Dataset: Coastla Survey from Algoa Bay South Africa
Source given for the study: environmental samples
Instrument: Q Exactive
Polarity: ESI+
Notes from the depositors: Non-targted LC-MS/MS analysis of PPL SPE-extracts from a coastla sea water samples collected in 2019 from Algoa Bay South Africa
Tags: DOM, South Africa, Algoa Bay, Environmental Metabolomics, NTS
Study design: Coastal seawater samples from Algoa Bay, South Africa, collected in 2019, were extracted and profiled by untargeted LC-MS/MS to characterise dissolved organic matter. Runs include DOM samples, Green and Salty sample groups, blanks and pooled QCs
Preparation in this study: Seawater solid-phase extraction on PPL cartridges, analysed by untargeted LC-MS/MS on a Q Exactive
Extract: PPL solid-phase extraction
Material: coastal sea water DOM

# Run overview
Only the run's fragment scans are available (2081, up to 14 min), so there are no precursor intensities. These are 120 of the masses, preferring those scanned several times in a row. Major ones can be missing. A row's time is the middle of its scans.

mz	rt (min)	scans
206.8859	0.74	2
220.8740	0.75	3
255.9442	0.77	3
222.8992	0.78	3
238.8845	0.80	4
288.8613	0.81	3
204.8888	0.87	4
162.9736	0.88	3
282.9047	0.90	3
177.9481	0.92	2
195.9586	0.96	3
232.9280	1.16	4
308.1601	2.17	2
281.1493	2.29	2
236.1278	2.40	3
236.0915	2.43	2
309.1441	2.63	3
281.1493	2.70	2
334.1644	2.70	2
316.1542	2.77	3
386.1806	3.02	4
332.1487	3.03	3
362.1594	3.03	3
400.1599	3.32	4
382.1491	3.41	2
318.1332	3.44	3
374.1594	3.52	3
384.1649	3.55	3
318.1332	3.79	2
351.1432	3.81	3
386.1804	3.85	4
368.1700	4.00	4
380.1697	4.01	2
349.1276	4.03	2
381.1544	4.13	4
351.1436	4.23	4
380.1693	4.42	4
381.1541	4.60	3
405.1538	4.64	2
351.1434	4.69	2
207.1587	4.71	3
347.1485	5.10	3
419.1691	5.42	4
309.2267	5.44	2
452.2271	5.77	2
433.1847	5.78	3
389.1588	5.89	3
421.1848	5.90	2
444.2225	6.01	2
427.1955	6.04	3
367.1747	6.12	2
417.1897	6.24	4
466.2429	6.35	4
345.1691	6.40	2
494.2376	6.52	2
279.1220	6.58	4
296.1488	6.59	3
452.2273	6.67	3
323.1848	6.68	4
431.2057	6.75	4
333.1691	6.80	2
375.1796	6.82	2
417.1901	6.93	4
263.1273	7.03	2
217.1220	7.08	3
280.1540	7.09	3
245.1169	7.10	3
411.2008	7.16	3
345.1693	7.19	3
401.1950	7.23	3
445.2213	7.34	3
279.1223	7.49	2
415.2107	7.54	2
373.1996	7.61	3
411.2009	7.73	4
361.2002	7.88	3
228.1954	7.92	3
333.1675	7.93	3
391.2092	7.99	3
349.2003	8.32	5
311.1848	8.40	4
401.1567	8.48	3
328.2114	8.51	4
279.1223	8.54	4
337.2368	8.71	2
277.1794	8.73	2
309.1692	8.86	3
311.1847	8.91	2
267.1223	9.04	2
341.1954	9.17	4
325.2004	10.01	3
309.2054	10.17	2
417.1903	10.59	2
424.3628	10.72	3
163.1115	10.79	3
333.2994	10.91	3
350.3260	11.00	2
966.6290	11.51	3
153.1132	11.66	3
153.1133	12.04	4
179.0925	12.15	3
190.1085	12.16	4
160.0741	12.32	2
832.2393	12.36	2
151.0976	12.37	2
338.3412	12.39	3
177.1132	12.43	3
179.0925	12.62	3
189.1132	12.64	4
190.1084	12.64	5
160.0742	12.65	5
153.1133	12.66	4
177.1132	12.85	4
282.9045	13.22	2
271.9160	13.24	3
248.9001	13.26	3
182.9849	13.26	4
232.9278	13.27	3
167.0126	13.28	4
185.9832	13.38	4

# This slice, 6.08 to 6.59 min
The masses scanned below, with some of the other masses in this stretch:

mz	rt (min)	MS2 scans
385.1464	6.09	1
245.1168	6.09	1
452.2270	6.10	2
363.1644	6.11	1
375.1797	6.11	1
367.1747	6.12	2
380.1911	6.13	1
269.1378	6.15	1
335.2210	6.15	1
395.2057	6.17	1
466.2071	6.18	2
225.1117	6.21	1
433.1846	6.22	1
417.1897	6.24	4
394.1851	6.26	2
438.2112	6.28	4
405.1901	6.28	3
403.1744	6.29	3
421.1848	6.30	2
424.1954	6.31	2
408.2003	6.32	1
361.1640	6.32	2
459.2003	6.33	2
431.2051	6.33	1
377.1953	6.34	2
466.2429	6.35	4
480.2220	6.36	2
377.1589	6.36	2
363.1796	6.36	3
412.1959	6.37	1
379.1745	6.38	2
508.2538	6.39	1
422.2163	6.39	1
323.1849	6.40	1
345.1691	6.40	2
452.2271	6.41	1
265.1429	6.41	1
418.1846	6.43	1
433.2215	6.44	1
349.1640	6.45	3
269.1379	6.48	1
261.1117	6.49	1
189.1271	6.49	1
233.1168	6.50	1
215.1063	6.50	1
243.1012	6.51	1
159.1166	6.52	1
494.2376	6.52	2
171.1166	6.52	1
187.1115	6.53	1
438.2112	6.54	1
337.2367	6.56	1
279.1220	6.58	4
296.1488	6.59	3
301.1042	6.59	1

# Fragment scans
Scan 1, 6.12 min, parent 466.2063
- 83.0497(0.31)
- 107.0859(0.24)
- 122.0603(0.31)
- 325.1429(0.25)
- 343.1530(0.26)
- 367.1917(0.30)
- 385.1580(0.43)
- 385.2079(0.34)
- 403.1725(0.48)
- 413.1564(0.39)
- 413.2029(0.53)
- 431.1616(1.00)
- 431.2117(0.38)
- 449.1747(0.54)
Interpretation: Composition C23H32NO9+; not identified further.

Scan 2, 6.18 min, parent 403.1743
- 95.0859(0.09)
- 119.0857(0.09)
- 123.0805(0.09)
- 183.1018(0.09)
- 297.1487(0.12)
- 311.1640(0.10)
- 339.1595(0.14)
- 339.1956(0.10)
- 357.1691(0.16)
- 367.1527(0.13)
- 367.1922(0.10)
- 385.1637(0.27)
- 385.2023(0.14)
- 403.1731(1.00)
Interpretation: Precursor loses CH2O2 to 357.1691, CH2O2 + H2O to 339.1595. Small ions: 123.0805 C8H11O+, 119.0857 C9H11+, 95.0859 C7H11+.

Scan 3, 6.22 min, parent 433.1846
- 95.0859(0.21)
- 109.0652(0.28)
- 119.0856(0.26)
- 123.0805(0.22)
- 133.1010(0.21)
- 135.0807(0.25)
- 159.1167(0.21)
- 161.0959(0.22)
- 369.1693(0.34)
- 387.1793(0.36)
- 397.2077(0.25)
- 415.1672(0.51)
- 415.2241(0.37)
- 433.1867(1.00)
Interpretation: Likely formula C23H28O8 ([M+H]+, ion C23H29O8+).
Peak assignments: 433.1867 C23H29O8+ (precursor) | 369.1693 C22H25O5+ (CH2O2 + H2O lost) | 161.0959 C11H13O+ | 159.1167 C12H15+ | 133.1010 C10H13+ | 123.0805 C8H11O+ | 119.0856 C9H11+ | 109.0652 C7H9O+ | 95.0859 C7H11+

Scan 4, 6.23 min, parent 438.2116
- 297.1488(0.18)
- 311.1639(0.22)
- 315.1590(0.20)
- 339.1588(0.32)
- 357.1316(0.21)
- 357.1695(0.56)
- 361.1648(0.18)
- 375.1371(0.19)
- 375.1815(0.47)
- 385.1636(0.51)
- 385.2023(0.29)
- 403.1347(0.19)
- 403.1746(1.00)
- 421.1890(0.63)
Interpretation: Likely formula C22H28O8 ([M+NH4]+, ion C22H32NO8+).
Peak assignments: 375.1815 C21H27O6+ (CH5NO2 lost) | 361.1648 C20H25O6+ (C2H7NO2 lost) | 357.1695 C21H25O5+ | 339.1588 C21H23O4+ | 315.1590 C19H23O4+ | 311.1639 C20H23O3+ | 297.1488 C19H21O3+

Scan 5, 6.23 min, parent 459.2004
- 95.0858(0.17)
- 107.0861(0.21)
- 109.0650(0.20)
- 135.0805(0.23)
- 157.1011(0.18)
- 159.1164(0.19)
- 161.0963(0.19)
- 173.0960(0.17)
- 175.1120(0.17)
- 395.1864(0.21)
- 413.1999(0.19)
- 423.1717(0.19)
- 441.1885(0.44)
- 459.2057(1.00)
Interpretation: Precursor loses CH2O2 + H2O to 395.1864. Small ions: 173.0960 C12H13O+, 157.1011 C12H13+, 109.0650 C7H9O+, 107.0861 C8H11+, 95.0858 C7H11+.

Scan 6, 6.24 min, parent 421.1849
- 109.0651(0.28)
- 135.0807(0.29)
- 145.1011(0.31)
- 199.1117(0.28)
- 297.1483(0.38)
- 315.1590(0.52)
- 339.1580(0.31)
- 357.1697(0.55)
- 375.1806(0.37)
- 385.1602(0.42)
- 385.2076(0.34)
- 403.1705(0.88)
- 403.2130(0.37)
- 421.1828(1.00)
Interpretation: Precursor loses CH2O2 to 375.1806, CH2O2 + H2O to 357.1697. Small ions: 145.1011 C11H13+, 109.0651 C7H9O+.

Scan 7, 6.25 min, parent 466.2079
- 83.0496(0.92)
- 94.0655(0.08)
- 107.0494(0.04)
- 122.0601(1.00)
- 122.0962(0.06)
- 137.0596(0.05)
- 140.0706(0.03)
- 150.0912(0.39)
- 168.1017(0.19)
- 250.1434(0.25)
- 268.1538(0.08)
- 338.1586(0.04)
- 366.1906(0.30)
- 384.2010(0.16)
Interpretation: Best ion formula, uncertain: C23H32NO9+. A better scan would help confirm this.
Peak assignments: 250.1434 C14H20NO3+ | 168.1017 C9H14NO2+ | 150.0912 C9H12NO+ | 137.0596 C8H9O2+ | 122.0962 C8H12N+ | 122.0601 C7H8NO+ | 94.0655 C6H8N+ | 83.0496 C5H7O+

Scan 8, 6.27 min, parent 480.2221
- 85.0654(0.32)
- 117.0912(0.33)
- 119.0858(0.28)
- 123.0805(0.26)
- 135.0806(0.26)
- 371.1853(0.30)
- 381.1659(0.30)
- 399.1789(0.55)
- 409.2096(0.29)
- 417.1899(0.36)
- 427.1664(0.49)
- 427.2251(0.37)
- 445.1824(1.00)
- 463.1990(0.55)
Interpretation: Composition C24H34NO9+; not identified further.
Peak assignments: 409.2096 C21H31NO7+• | 371.1853 C22H27O5+ | 123.0805 C8H11O+ | 119.0858 C9H11+ | 117.0912 C6H13O2+ | 85.0654 C5H9O+

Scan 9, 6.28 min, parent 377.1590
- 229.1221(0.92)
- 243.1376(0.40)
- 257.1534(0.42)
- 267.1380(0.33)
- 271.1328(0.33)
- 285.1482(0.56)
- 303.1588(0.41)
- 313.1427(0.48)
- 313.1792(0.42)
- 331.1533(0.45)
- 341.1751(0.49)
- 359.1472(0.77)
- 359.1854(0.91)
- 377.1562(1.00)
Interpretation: Likely formula C20H24O7 ([M+H]+, ion C20H25O7+).
Peak assignments: 377.1562 C20H25O7+ (precursor) | 303.1588 C18H23O4+ (C2H2O3 lost) | 285.1482 C18H21O3+ (C2H4O4 lost) | 271.1328 C17H19O3+ | 267.1380 C18H19O2+ | 257.1534 C17H21O2+ | 243.1376 C16H19O2+ | 229.1221 C15H17O2+

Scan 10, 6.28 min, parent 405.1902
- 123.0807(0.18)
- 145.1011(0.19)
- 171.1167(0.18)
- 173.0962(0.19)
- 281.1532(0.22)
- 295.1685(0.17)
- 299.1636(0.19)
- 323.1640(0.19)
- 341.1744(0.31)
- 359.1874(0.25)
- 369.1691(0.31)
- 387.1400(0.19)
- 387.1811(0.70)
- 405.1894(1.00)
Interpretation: Likely formula C22H28O7 ([M+H]+, ion C22H29O7+).
Peak assignments: 405.1894 C22H29O7+ (precursor) | 387.1811 C22H27O6+ (H2O lost) | 341.1744 C21H25O4+ (CH2O2 + H2O lost) | 323.1640 C21H23O3+ | 173.0962 C12H13O+ | 171.1167 C13H15+ | 145.1011 C11H13+ | 123.0807 C8H11O+

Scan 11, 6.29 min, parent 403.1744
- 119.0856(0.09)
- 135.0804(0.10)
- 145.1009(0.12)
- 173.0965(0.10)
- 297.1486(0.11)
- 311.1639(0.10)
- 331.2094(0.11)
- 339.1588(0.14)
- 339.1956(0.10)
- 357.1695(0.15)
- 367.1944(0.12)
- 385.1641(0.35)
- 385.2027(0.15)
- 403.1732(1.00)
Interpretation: Precursor loses H2O to 385.1641, CH2O2 to 357.1695, CH2O2 + H2O to 339.1588. Small ions: 119.0856 C9H11+.

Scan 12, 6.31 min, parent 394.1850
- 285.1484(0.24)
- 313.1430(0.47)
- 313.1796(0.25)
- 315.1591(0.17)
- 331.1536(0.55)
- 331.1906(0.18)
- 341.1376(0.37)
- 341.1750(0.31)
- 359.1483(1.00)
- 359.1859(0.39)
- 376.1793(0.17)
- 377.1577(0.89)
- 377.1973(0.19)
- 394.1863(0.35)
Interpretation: Likely formula C20H24O7 ([M+NH4]+, ion C20H28NO7+).

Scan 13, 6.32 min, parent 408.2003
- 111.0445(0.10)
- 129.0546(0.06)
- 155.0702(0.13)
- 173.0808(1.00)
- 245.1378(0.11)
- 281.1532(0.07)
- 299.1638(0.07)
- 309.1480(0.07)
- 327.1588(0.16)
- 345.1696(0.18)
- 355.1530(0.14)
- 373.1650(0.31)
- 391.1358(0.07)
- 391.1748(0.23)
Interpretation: Likely formula C21H26O7 ([M+NH4]+, ion C21H30NO7+).
Peak assignments: 391.1748 C21H27O7+ (NH3 lost) | 373.1650 C21H25O6+ (H2O + NH3 lost) | 345.1696 C20H25O5+ (CH5NO2 lost) | 327.1588 C20H23O4+ | 299.1638 C19H23O3+ | 281.1532 C19H21O2+ | 173.0808 C8H13O4+ | 155.0702 C8H11O3+ | 129.0546 C6H9O3+ | 111.0445 C6H7O2+

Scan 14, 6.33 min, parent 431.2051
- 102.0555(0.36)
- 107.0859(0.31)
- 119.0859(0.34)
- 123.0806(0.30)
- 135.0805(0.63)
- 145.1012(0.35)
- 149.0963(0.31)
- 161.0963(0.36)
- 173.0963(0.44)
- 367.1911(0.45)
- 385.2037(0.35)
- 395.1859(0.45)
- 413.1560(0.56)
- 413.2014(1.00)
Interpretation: Likely formula C24H30O7 ([M+H]+, ion C24H31O7+).
Peak assignments: 395.1859 C24H27O5+ (2 H2O lost) | 367.1911 C23H27O4+ (CH2O2 + H2O lost) | 173.0963 C12H13O+ | 161.0963 C11H13O+ | 149.0963 C10H13O+ | 145.1012 C11H13+ | 123.0806 C8H11O+ | 119.0859 C9H11+ | 107.0859 C8H11+

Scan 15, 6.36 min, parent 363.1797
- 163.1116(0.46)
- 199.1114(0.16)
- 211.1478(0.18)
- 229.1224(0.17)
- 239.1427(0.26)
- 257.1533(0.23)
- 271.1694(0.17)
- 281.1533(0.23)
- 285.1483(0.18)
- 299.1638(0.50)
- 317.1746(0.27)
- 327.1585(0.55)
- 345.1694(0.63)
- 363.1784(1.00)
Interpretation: Precursor loses H2O to 345.1694, CH2O2 to 317.1746, CH2O2 + H2O to 299.1638. Small ions: 163.1116 C11H15O+.

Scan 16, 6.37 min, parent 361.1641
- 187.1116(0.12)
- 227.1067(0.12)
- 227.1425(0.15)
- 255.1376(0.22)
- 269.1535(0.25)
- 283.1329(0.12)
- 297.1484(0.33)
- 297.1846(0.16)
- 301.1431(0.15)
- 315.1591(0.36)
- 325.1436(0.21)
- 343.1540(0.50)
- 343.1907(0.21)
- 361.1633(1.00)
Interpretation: Likely formula C20H24O6 ([M+H]+, ion C20H25O6+).
Peak assignments: 361.1633 C20H25O6+ (precursor) | 343.1540 C20H23O5+ (H2O lost) | 325.1436 C20H21O4+ (2 H2O lost) | 315.1591 C19H23O4+ (CH2O2 lost) | 301.1431 C18H21O4+ (C2H4O2 lost) | 297.1484 C19H21O3+ (CH2O2 + H2O lost) | 283.1329 C18H19O3+ (C2H6O3 lost) | 269.1535 C18H21O2+ (C2H4O4 lost) | 255.1376 C17H19O2+ | 227.1425 C16H19O+ | 227.1067 C15H15O2+ | 187.1116 C13H15O+

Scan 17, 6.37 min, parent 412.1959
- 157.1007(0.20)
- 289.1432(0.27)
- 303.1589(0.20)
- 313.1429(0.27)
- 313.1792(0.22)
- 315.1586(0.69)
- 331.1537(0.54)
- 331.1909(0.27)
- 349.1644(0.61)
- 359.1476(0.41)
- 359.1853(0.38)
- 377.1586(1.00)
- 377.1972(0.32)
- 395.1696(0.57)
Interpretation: Likely formula C20H26O8 ([M+NH4]+, ion C20H30NO8+).
Peak assignments: 349.1644 C19H25O6+ (CH5NO2 lost) | 331.1537 C19H23O5+ | 303.1589 C18H23O4+ | 289.1432 C17H21O4+ | 157.1007 C12H13+

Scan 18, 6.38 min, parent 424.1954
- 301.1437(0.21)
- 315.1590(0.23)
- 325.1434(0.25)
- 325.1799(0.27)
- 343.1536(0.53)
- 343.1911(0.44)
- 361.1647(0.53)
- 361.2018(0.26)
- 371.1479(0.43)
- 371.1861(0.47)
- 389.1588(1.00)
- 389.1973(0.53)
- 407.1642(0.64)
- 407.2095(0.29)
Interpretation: Likely formula C21H26O8 ([M+NH4]+, ion C21H30NO8+).
Peak assignments: 361.1647 C20H25O6+ (CH5NO2 lost) | 325.1434 C20H21O4+ | 315.1590 C19H23O4+ | 301.1437 C18H21O4+

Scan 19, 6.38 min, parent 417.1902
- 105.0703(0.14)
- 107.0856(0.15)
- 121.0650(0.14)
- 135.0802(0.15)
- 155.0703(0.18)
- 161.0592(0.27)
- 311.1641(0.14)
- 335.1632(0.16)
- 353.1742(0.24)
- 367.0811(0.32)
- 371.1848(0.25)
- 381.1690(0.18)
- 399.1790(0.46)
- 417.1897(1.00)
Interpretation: Likely formula C23H28O7 ([M+H]+, ion C23H29O7+).
Peak assignments: 417.1897 C23H29O7+ (precursor) | 311.1641 C20H23O3+ | 161.0592 C10H9O2+ | 155.0703 C8H11O3+ | 121.0650 C8H9O+ | 107.0856 C8H11+ | 105.0703 C8H9+

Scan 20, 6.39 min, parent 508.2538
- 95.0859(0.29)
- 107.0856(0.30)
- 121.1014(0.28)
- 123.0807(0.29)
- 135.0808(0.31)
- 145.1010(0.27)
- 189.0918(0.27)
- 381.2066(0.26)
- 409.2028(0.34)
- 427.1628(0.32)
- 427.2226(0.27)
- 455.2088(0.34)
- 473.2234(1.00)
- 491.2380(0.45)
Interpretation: Likely formula C26H34O9 ([M+NH4]+, ion C26H38NO9+).
Peak assignments: 455.2088 C26H31O7+ (2 H2O + NH3 lost) | 409.2028 C25H29O5+ | 381.2066 C24H29O4+ | 189.0918 C12H13O2+ | 145.1010 C11H13+ | 123.0807 C8H11O+ | 121.1014 C9H13+ | 107.0856 C8H11+ | 95.0859 C7H11+

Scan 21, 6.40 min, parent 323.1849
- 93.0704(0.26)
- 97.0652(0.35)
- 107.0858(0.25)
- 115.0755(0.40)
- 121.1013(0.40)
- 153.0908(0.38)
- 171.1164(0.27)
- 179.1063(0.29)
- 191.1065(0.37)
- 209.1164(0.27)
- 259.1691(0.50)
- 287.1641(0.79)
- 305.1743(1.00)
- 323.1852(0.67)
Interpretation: Likely formula C18H26O5 ([M+H]+, ion C18H27O5+).
Peak assignments: 323.1852 C18H27O5+ (precursor) | 287.1641 C18H23O3+ (2 H2O lost) | 259.1691 C17H23O2+ (CH2O2 + H2O lost) | 191.1065 C12H15O2+ | 179.1063 C11H15O2+ | 171.1164 C13H15+ | 153.0908 C9H13O2+ | 121.1013 C9H13+ | 115.0755 C6H11O2+ | 107.0858 C8H11+ | 97.0652 C6H9O+ | 93.0704 C7H9+
Structure candidates for C18H26O5 [M+H]+, most likely first: CC=CCC1C(=O)OC2OC3(C)CCC4C(C)CCC1C24OO3 (0.38) | other (0.62)

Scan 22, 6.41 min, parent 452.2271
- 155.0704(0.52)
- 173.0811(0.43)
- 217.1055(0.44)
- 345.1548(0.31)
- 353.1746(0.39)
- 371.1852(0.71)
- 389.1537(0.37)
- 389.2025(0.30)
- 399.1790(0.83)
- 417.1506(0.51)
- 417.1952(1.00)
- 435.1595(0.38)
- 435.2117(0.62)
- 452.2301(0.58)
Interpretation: Likely formula C23H30O8 ([M+NH4]+, ion C23H34NO8+). A better scan would help confirm this.
Peak assignments: 452.2301 C23H34NO8+ (precursor) | 371.1852 C22H27O5+ | 353.1746 C22H25O4+ | 345.1548 C16H25O8+ | 173.0811 C8H13O4+ | 155.0704 C8H11O3+

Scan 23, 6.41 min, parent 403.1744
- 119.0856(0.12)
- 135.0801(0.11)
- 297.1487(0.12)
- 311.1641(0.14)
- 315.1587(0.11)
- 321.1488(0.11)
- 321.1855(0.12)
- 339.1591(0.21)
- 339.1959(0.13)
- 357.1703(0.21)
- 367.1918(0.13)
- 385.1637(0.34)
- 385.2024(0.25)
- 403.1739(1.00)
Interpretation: Likely formula C22H26O7 ([M+H]+, ion C22H27O7+). A better scan would help confirm this.
Peak assignments: 403.1739 C22H27O7+ (precursor) | 357.1703 C21H25O5+ (CH2O2 lost) | 339.1591 C21H23O4+ (CH2O2 + H2O lost) | 321.1488 C21H21O3+ | 311.1641 C20H23O3+ (C2H4O4 lost) | 297.1487 C19H21O3+ | 119.0856 C9H11+

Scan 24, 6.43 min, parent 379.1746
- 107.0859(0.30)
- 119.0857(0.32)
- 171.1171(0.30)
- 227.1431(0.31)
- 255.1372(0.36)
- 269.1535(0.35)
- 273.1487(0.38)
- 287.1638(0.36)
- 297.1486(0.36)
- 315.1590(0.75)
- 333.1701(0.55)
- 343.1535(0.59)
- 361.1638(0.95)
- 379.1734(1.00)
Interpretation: Precursor loses CH2O2 to 333.1701, CH2O2 + H2O to 315.1590. Small ions: 171.1171 C13H15+, 119.0857 C9H11+, 107.0859 C8H11+.

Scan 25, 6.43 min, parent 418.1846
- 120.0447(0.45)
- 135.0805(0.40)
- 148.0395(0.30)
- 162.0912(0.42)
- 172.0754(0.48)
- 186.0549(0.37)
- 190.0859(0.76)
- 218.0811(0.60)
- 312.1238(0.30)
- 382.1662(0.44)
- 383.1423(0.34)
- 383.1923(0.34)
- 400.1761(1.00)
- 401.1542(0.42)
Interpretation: Precursor loses H2O to 400.1761. Small ions: 162.0912 C10H12NO+.

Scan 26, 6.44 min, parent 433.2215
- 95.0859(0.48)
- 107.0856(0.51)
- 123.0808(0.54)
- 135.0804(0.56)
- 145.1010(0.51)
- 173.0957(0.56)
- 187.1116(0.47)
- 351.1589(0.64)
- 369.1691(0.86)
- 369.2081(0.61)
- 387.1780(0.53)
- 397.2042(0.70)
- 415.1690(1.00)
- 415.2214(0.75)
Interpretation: Best ion formula, uncertain: C24H33O7+.
Peak assignments: 351.1589 C22H23O4+ | 187.1116 C13H15O+ | 173.0957 C12H13O+ | 145.1010 C11H13+ | 123.0808 C8H11O+ | 107.0856 C8H11+ | 95.0859 C7H11+

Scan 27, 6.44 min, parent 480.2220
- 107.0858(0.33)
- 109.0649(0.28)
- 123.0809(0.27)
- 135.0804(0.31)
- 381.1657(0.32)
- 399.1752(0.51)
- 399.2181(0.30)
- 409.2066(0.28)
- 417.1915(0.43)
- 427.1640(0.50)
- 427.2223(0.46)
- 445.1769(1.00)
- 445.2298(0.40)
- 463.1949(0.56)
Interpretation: Composition C24H34NO9+; not identified further.
Peak assignments: 427.2223 C21H33NO8+• | 417.1915 C23H29O7+ (CH5NO2 lost) | 123.0809 C8H11O+ | 109.0649 C7H9O+ | 107.0858 C8H11+

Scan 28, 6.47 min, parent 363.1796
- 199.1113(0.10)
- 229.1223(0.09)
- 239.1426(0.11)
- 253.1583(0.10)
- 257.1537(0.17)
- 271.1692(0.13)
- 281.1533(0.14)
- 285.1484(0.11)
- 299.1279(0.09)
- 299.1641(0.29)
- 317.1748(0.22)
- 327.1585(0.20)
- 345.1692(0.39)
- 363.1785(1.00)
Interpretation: Precursor loses H2O to 345.1692, 2 H2O to 327.1585, CH2O2 to 317.1748, CH2O2 + H2O to 299.1641.

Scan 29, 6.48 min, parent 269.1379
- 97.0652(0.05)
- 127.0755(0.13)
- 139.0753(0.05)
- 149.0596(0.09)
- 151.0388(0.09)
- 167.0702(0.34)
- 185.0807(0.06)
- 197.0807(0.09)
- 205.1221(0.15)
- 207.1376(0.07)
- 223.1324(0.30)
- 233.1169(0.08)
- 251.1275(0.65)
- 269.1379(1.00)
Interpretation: Likely formula C14H20O5 ([M+H]+, ion C14H21O5+).
Peak assignments: 269.1379 C14H21O5+ (precursor) | 251.1275 C14H19O4+ (H2O lost) | 233.1169 C14H17O3+ (2 H2O lost) | 223.1324 C13H19O3+ (CH2O2 lost) | 207.1376 C13H19O2+ (CH2O3 lost) | 205.1221 C13H17O2+ (CH2O2 + H2O lost) | 197.0807 C10H13O4+ (C4H8O lost) | 185.0807 C9H13O4+ (C5H8O lost) | 167.0702 C9H11O3+ | 151.0388 C8H7O3+ | 149.0596 C9H9O2+ | 139.0753 C8H11O2+ | 127.0755 C7H11O2+ | 97.0652 C6H9O+

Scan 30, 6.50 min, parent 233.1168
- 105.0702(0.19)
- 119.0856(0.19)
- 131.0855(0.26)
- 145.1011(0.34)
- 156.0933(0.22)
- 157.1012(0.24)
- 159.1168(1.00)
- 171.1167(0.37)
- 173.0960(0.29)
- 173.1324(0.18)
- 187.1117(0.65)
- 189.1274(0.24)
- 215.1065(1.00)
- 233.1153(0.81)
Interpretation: C14H16O3, [M+H]+: fraxinellone or an isomer (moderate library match). CC1=C2C(=O)OC(c3ccoc3)C2(C)CCC1. (Organoheterocyclic compounds > Isobenzofurans).
Peak assignments: 233.1153 C14H17O3+ (precursor) | 215.1065 C14H15O2+ (H2O lost) | 189.1274 C13H17O+ (CO2 lost) | 187.1117 C13H15O+ (CH2O2 lost) | 173.0960 C12H13O+ (C2H4O2 lost) | 171.1167 C13H15+ (CH2O3 lost) | 159.1168 C12H15+ (C2H2O3 lost) | 157.1012 C12H13+ (C2H4O3 lost) | 156.0933 C12H12+• | 145.1011 C11H13+ (C3H4O3 lost) | 131.0855 C10H11+ | 119.0856 C9H11+

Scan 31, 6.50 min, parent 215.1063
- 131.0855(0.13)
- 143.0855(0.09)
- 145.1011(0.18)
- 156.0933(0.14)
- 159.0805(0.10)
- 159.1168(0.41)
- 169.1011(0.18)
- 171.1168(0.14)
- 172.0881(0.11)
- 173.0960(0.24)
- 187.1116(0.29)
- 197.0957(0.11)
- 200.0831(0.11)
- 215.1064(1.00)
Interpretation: Appears at about the same time as scan 30, and the two masses fit one molecule, C14H16O3, as [M+H]+ there and [M+H-H2O]+ here. So this ion is probably C14H15O2+.
Peak assignments: 215.1064 C14H15O2+ (precursor) | 200.0831 C13H12O2+• | 197.0957 C14H13O+ (H2O lost) | 187.1116 C13H15O+ (CO lost) | 173.0960 C12H13O+ (C2H2O lost) | 172.0881 C12H12O+• | 171.1168 C13H15+ (CO2 lost) | 169.1011 C13H13+ (CH2O2 lost) | 159.1168 C12H15+ (C2O2 lost) | 159.0805 C11H11O+ (C3H4O lost) | 156.0933 C12H12+• | 145.1011 C11H13+ (C3H2O2 lost) | 143.0855 C11H11+ (C3H4O2 lost) | 131.0855 C10H11+ (C4H4O2 lost)

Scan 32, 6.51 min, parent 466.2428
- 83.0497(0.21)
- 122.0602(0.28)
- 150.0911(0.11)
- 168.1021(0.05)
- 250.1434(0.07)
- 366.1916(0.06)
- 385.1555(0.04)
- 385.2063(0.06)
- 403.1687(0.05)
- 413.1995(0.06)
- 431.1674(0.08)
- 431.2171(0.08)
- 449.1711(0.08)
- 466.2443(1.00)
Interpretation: Best ion formula, uncertain: C24H36NO8+.
Peak assignments: 466.2443 C24H36NO8+ (precursor) | 366.1916 C19H28NO6+ | 250.1434 C14H20NO3+ | 168.1021 C9H14NO2+ | 150.0911 C9H12NO+ | 122.0602 C7H8NO+ | 83.0497 C5H7O+

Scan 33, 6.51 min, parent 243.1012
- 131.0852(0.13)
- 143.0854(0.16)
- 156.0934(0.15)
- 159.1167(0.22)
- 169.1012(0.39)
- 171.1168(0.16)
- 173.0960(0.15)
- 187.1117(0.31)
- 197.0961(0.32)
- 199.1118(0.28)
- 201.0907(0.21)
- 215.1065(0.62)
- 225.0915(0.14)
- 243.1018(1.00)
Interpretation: Composition C15H15O3+; not identified further.
Peak assignments: 243.1018 C15H15O3+ (precursor) | 225.0915 C15H13O2+ (H2O lost) | 215.1065 C14H15O2+ (CO lost) | 201.0907 C13H13O2+ (C2H2O lost) | 199.1118 C14H15O+ (CO2 lost) | 197.0961 C14H13O+ (CH2O2 lost) | 187.1117 C13H15O+ (C2O2 lost) | 173.0960 C12H13O+ (C3H2O2 lost) | 171.1168 C13H15+ (C2O3 lost) | 169.1012 C13H13+ (C2H2O3 lost) | 159.1167 C12H15+ (C3O3 lost) | 156.0934 C12H12+• | 143.0854 C11H11+ | 131.0852 C10H11+

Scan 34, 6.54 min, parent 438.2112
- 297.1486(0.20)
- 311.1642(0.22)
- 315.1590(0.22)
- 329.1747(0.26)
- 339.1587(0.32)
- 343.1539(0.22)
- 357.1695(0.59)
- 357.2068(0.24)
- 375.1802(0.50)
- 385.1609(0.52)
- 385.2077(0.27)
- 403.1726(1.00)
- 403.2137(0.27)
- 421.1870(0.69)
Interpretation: Likely formula C22H28O8 ([M+NH4]+, ion C22H32NO8+).
Peak assignments: 421.1870 C22H29O8+ (NH3 lost) | 375.1802 C21H27O6+ (CH5NO2 lost) | 357.1695 C21H25O5+ | 343.1539 C20H23O5+ | 329.1747 C20H25O4+ | 315.1590 C19H23O4+ | 311.1642 C20H23O3+ | 297.1486 C19H21O3+

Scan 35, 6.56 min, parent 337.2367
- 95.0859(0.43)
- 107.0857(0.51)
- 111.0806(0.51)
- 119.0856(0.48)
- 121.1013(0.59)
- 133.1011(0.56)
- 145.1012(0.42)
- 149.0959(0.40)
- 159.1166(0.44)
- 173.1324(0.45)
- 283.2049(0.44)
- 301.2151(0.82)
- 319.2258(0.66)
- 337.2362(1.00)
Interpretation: Composition C20H33O4+; not identified further.
Peak assignments: 337.2362 C20H33O4+ (precursor) | 173.1324 C13H17+ | 159.1166 C12H15+ | 149.0959 C10H13O+ | 145.1012 C11H13+ | 133.1011 C10H13+ | 121.1013 C9H13+ | 119.0856 C9H11+ | 111.0806 C7H11O+ | 107.0857 C8H11+ | 95.0859 C7H11+

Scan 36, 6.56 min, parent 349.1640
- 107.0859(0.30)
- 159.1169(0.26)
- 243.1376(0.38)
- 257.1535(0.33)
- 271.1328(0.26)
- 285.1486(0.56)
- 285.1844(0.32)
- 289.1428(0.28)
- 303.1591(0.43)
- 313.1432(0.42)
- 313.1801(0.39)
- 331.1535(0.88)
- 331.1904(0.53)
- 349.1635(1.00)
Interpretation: Likely formula C19H24O6 ([M+H]+, ion C19H25O6+).
Peak assignments: 349.1635 C19H25O6+ (precursor) | 313.1432 C19H21O4+ (2 H2O lost) | 303.1591 C18H23O4+ (CH2O2 lost) | 285.1486 C18H21O3+ (CH2O2 + H2O lost) | 271.1328 C17H19O3+ (C2H6O3 lost) | 257.1535 C17H21O2+ (C2H4O4 lost) | 243.1376 C16H19O2+ | 159.1169 C12H15+ | 107.0859 C8H11+

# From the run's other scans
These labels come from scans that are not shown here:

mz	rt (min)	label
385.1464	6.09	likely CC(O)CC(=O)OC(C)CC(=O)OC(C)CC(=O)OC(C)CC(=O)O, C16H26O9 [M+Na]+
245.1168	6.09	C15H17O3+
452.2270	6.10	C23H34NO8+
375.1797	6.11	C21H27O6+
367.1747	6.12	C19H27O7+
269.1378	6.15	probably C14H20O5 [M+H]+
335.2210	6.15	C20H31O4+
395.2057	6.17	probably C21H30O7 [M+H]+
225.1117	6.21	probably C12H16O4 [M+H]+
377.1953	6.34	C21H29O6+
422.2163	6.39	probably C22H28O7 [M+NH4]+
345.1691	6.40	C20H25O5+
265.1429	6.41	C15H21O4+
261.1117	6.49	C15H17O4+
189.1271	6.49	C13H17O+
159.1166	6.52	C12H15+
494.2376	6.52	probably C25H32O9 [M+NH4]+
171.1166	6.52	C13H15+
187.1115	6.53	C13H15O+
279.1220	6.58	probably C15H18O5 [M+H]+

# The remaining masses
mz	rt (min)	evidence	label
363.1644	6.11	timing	probably [M+H]+ of the molecule that gives 385.1464 (C16H26O9)
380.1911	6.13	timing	probably [M+NH4]+ of the molecule that gives 385.1464 (C16H26O9)
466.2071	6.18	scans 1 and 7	probably C23H32NO9+
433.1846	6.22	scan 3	probably C23H28O8 [M+H]+
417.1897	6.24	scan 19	probably C23H28O7 [M+H]+
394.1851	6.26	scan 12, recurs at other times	probably C20H24O7 [M+NH4]+ (perhaps background, or a peak's tail)
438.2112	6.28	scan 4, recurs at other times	probably C22H28O8 [M+NH4]+ (perhaps background, or a peak's tail)
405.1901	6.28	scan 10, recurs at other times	probably C22H28O7 [M+H]+ (perhaps background, or a peak's tail)
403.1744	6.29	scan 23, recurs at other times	probably C22H26O7 [M+H]+ (perhaps background, or a peak's tail)
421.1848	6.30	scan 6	unassigned
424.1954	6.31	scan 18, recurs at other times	probably C21H26O8 [M+NH4]+ (perhaps background, or a peak's tail)
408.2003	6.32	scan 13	probably C21H26O7 [M+NH4]+
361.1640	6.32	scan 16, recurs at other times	probably C20H24O6 [M+H]+ (perhaps background, or a peak's tail)
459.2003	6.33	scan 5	unassigned
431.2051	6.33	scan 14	probably C24H30O7 [M+H]+
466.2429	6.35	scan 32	tentatively C24H36NO8+
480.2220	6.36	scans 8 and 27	C24H34NO9+
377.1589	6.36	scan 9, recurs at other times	probably C20H24O7 [M+H]+ (perhaps background, or a peak's tail)
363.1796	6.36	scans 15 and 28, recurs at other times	unassigned (perhaps background, or a peak's tail)
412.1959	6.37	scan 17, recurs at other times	probably C20H26O8 [M+NH4]+ (perhaps background, or a peak's tail)
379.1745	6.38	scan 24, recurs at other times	unassigned (perhaps background, or a peak's tail)
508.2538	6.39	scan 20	probably C26H34O9 [M+NH4]+
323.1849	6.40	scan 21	probably C18H26O5 [M+H]+
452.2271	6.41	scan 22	probably C23H30O8 [M+NH4]+
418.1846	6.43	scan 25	unassigned
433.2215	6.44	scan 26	tentatively C24H33O7+
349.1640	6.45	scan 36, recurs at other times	probably C19H24O6 [M+H]+ (perhaps background, or a peak's tail)
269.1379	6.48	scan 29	probably C14H20O5 [M+H]+
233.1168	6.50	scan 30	tentatively fraxinellone or an isomer, C14H16O3 [M+H]+
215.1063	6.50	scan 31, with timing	probably [M+H-H2O]+ of the molecule that gives 233.1168 (tentatively fraxinellone or an isomer)
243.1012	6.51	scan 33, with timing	probably [M+H-2H2O]+ of the molecule that gives 279.1220 (C15H18O5)
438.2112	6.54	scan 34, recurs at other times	probably C22H28O8 [M+NH4]+ (perhaps background, or a peak's tail)
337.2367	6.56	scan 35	C20H33O4+
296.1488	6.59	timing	probably [M+NH4]+ of the molecule that gives 279.1220 (C15H18O5)
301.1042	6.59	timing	probably [M+Na]+ of the molecule that gives 279.1220 (C15H18O5)

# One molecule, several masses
- At 6.09 min, 3 masses probably come from one molecule, likely CC(O)CC(=O)OC(C)CC(=O)OC(C)CC(=O)OC(C)CC(=O)O (C16H26O9): 385.1464 [M+Na]+, 363.1644 [M+H]+ and 380.1911 [M+NH4]+.
- At 6.50 min, 2 masses probably come from one molecule, tentatively fraxinellone or an isomer (C14H16O3): 233.1168 [M+H]+ and 215.1063 [M+H-H2O]+.
- At 6.58 min, 4 masses probably come from one molecule, C15H18O5: 279.1220 [M+H]+, 301.1042 [M+Na]+, 296.1488 [M+NH4]+ and 243.1012 [M+H-2H2O]+.